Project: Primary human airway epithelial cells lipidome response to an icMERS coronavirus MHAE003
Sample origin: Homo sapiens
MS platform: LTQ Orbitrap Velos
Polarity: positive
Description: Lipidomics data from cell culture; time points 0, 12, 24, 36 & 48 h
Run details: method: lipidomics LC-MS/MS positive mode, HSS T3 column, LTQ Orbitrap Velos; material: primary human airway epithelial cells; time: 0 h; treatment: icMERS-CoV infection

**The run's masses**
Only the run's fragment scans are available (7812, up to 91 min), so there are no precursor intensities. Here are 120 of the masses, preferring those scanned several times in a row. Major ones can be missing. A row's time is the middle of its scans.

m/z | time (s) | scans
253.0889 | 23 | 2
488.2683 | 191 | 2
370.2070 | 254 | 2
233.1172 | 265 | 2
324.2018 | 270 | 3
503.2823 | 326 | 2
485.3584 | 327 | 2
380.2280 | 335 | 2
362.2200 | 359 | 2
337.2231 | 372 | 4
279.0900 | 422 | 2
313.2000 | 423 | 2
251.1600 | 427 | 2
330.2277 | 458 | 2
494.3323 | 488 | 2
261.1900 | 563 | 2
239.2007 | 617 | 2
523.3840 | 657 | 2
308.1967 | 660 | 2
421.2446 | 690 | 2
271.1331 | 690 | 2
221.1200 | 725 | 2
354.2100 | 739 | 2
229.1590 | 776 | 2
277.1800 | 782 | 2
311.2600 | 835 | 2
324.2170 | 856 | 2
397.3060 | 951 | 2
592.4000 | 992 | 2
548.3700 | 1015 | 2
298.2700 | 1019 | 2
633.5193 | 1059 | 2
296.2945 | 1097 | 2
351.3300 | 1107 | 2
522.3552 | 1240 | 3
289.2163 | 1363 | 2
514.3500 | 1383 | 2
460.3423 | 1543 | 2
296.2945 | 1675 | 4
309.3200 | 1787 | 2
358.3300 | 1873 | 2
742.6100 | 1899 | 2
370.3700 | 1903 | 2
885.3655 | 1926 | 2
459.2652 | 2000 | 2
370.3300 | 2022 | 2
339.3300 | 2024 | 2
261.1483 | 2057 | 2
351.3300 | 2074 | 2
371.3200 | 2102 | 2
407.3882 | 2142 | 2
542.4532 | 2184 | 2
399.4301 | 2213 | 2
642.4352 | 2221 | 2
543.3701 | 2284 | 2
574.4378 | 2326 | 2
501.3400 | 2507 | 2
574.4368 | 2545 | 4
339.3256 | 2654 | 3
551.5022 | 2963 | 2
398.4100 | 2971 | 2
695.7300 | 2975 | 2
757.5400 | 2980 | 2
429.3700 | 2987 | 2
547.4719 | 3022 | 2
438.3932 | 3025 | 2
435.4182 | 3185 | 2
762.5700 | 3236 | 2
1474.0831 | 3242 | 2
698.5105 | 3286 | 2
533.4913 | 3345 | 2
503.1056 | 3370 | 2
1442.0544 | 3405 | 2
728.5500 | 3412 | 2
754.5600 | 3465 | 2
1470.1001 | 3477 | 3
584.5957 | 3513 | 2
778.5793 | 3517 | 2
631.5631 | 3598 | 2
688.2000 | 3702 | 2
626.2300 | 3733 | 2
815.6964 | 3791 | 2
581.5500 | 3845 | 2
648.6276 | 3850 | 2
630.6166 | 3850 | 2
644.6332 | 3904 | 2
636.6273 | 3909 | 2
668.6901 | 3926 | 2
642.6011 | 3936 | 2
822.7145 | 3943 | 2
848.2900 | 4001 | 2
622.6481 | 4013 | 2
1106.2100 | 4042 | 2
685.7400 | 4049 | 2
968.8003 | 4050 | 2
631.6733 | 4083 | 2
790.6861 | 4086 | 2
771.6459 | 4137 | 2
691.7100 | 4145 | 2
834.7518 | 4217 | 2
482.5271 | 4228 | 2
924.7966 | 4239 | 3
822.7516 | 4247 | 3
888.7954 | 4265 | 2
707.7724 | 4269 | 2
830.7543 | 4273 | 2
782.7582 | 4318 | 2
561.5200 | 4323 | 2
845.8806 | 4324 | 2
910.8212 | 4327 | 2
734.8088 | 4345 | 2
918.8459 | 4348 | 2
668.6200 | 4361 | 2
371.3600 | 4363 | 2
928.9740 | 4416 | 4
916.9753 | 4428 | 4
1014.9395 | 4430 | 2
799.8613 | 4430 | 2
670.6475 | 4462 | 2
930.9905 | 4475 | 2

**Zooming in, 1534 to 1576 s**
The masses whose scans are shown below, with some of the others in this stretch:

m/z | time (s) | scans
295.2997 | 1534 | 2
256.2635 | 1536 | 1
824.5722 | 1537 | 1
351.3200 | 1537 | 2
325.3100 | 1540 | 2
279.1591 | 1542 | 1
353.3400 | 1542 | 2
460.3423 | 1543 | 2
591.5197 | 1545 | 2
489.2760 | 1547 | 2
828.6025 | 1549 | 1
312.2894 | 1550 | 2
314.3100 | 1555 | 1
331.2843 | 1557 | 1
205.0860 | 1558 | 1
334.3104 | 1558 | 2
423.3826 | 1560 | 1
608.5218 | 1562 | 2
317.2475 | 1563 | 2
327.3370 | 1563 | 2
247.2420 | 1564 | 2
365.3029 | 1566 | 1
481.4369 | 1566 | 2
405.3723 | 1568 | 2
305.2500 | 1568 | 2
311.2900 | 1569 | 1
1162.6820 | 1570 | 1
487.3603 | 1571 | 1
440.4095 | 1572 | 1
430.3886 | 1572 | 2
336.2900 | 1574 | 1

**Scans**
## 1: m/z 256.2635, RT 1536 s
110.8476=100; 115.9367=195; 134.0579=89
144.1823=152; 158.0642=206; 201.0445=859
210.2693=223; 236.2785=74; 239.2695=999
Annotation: Ion formula probably C16H34NO+. A better scan would help confirm this. Much of the strong signal is not assigned to this ion.

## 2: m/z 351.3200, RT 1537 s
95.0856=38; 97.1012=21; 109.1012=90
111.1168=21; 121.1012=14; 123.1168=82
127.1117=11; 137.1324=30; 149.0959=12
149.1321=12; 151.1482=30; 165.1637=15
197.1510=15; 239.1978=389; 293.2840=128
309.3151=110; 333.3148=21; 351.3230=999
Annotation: Fragments with one fitting formula: 151.1482 C11H19+, 137.1324 C10H17+, 123.1168 C9H15+, 111.1168 C8H15+, 109.1012 C8H13+, 97.1012 C7H13+, 95.0856 C7H11+.

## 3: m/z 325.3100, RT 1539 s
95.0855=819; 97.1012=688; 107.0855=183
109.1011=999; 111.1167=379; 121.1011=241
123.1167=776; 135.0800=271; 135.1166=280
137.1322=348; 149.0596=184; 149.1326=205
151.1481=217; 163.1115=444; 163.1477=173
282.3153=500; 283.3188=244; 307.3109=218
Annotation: Ion C21H41O2+, likely [M+H]+ of C21H40O2; structure open. Confidence 0.86.
Peak formulas, by exact mass:
  95.0855 = C7H11+
  97.1012 = C7H13+
  107.0855 = C8H11+
  109.1011 = C8H13+
  111.1167 = C8H15+
  121.1011 = C9H13+
  123.1167 = C9H15+
  135.1166 = C10H15+
  137.1322 = C10H17+
  149.1326 = C11H17+
  151.1481 = C11H19+
  163.1477 = C12H19+

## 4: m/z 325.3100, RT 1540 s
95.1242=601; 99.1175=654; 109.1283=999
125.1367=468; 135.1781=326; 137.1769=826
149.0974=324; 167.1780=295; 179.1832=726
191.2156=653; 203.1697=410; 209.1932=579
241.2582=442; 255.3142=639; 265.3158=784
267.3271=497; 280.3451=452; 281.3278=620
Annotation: The ion is C21H41O2+. A better scan would help confirm this. Much of the strong signal is not assigned to this ion.

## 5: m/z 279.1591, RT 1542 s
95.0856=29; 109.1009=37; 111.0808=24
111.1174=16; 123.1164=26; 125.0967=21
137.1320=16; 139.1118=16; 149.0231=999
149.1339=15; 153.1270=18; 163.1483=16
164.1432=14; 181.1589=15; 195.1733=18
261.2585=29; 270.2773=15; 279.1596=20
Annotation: Tentatively Dibutyl phthalate, CCCCOC(=O)c1ccccc1C(=O)OCCCC or a related isomer (C16H22O4, [M+H]+). Confidence 0.51. Class: Benzene and substituted derivatives.
Peak formulas, by exact mass:
  149.0231 = C8H5O3+
  279.1596 = C16H23O4+ (precursor)

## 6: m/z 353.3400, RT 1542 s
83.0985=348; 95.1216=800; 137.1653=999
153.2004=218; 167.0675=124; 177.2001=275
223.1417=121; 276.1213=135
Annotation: The ion is C23H45O2+. A better scan would help confirm this. Much of the strong signal is not assigned to this ion.

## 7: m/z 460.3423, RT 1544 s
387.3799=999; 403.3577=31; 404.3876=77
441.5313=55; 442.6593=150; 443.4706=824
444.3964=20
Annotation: The ion is C28H46NO4+. A better scan would help confirm this. Much of the strong signal is not assigned to this ion.

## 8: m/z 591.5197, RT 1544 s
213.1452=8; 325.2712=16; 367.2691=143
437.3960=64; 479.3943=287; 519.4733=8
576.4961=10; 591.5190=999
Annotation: Likely inorganic or metal-containing ion. A better scan would help confirm this. Confidence 0.78.

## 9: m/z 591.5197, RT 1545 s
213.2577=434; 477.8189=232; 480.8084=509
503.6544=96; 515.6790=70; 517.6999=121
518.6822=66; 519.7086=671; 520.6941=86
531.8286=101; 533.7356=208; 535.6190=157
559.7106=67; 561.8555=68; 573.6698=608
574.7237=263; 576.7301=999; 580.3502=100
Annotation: Likely inorganic or metal-containing ion. A better scan would help confirm this. Confidence 0.78.

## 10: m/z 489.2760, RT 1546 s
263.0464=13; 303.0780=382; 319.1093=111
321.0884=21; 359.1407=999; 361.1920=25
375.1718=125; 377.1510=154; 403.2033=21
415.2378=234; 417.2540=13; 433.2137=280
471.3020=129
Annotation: Ranked ion formulas (unconfirmed): C28H42O5P+, score 0.21. Losses from the precursor: C4H8 to 433.2137.

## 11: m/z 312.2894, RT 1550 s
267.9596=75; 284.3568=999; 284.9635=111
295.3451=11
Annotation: The ion is C19H38NO2+. Much of the strong signal is not assigned to this ion.

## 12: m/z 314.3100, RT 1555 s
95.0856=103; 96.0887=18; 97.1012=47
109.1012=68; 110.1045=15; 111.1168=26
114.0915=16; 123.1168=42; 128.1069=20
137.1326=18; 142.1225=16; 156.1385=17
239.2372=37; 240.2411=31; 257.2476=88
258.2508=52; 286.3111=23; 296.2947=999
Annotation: Fragments with one fitting formula: 109.1012 C8H13+, 95.0856 C7H11+.

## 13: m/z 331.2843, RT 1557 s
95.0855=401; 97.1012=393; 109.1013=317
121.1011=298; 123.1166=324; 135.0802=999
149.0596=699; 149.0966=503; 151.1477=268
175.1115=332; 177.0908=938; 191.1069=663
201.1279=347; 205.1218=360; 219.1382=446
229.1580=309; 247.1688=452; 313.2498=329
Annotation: Ion C19H39O4+, likely [M+H]+ of C19H38O4; structure open.

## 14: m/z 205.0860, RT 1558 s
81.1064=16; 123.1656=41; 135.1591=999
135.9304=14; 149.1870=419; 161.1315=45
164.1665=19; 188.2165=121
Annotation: Ion formula probably C12H13O3+. A better scan would help confirm this. Much of the strong signal is not assigned to this ion.

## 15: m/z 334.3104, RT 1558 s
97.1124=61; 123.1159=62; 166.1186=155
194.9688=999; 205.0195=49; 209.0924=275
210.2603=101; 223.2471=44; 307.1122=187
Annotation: Ion formula probably C22H40NO+. Much of the strong signal is not assigned to this ion.

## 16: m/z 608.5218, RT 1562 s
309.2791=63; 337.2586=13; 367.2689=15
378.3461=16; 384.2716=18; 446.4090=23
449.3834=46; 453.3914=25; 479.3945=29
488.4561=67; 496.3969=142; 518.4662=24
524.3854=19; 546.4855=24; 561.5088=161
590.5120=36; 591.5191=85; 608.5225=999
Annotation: Likely inorganic or metal-containing ion. A better scan would help confirm this. Confidence 0.71.

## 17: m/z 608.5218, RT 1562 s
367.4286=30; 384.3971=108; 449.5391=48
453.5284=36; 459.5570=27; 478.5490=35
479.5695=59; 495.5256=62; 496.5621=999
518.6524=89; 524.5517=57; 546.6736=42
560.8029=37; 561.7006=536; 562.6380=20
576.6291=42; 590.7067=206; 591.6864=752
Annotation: Likely inorganic or metal-containing ion. A better scan would help confirm this. Confidence 0.69.

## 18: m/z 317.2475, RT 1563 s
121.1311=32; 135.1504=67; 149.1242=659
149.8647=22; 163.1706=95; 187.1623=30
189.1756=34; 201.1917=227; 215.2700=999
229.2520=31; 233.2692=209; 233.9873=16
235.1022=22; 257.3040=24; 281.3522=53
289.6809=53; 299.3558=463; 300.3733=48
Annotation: The ion is C21H33O2+. A better scan would help confirm this. Much of the strong signal is not assigned to this ion.

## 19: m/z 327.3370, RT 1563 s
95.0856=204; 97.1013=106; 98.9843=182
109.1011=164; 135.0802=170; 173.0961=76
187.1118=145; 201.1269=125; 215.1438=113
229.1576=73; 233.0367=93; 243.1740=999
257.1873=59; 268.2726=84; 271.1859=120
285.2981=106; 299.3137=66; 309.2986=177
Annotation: Fragments with one fitting formula: 109.1011 C8H13+, 97.1013 C7H13+, 95.0856 C7H11+.

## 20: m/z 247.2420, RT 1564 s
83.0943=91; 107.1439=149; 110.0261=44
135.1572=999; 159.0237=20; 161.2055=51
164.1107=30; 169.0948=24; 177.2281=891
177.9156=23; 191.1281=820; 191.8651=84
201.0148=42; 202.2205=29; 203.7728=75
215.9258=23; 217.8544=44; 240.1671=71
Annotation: The ion is C18H31+. A better scan would help confirm this. Much of the strong signal is not assigned to this ion.

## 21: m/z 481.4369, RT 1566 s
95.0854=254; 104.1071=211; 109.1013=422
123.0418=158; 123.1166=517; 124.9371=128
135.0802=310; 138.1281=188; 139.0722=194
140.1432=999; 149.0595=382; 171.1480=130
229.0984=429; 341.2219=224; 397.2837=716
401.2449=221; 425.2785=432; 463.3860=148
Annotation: Fragments with one fitting formula: 140.1432 C9H18N+, 138.1281 C9H16N+, 123.1166 C9H15+, 109.1013 C8H13+, 104.1071 C5H14NO+, 95.0854 C7H11+. Possible markers: 104.1071 (choline).

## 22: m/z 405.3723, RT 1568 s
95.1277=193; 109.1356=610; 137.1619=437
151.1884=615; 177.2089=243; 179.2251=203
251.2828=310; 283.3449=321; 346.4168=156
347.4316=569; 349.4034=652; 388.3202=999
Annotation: Ion formula probably C27H49O2+. A better scan would help confirm this. Much of the strong signal is not assigned to this ion.

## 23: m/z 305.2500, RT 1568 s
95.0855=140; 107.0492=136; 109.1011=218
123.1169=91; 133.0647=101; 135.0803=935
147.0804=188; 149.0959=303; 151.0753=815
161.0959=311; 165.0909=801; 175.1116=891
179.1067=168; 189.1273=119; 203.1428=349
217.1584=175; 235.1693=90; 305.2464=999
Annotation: Fragments with one fitting formula: 95.0855 C7H11+.

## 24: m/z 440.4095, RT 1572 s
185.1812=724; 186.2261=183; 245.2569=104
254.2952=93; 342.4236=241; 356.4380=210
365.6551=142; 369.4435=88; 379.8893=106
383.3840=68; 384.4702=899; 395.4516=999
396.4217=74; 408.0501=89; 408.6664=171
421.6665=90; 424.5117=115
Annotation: Ion formula probably C27H54NO3+. A better scan would help confirm this.

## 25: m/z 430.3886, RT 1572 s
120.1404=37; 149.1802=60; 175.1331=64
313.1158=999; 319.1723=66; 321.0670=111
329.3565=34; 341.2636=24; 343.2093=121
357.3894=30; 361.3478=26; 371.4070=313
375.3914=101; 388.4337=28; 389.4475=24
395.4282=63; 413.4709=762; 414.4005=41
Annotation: Ion formula probably C25H52NO4+. Much of the strong signal is not assigned to this ion.

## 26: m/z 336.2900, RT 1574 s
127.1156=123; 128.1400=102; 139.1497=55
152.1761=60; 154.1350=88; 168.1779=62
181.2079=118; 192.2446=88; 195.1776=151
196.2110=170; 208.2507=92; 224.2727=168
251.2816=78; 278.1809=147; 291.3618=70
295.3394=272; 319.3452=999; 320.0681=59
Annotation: Ion formula probably C21H38NO2+.

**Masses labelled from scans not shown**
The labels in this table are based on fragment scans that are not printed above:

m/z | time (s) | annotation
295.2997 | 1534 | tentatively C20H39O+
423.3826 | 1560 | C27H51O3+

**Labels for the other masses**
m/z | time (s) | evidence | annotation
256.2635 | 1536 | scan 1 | tentatively C16H34NO+ (the spectrum may be mixed)
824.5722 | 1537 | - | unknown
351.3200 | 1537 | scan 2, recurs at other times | unknown (perhaps background, or a peak's tail)
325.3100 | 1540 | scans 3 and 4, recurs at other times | probably C21H40O2 [M+H]+ (perhaps background, or a peak's tail)
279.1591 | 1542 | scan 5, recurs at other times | tentatively Dibutyl phthalate or an isomer, C16H22O4 [M+H]+, usually a lab contaminant (perhaps background, or a peak's tail)
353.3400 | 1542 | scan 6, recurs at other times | probably C23H45O2+ (the spectrum may be mixed) (perhaps background, or a peak's tail)
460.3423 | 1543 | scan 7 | probably C28H46NO4+ (the spectrum may be mixed)
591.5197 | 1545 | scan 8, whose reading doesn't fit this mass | unknown
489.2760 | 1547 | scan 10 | unknown
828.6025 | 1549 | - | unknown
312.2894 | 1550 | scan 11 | probably C19H38NO2+ (the spectrum may be mixed)
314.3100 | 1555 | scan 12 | unknown
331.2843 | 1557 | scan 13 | probably C19H38O4 [M+H]+
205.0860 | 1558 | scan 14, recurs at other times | tentatively C12H13O3+ (the spectrum may be mixed) (perhaps background, or a peak's tail)
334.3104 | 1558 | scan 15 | tentatively C22H40NO+ (the spectrum may be mixed)
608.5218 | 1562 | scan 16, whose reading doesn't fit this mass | unknown
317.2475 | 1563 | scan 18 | probably C21H33O2+ (the spectrum may be mixed)
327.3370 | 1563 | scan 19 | unknown
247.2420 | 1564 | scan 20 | probably C18H31+ (the spectrum may be mixed)
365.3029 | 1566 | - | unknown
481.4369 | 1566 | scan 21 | unknown
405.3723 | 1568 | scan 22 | tentatively C27H49O2+ (the spectrum may be mixed)
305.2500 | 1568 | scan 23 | unknown
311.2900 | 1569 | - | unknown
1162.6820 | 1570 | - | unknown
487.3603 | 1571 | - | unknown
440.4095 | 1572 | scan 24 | tentatively C27H54NO3+
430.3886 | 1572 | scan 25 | tentatively C25H52NO4+ (the spectrum may be mixed)
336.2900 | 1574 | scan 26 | tentatively C21H38NO2+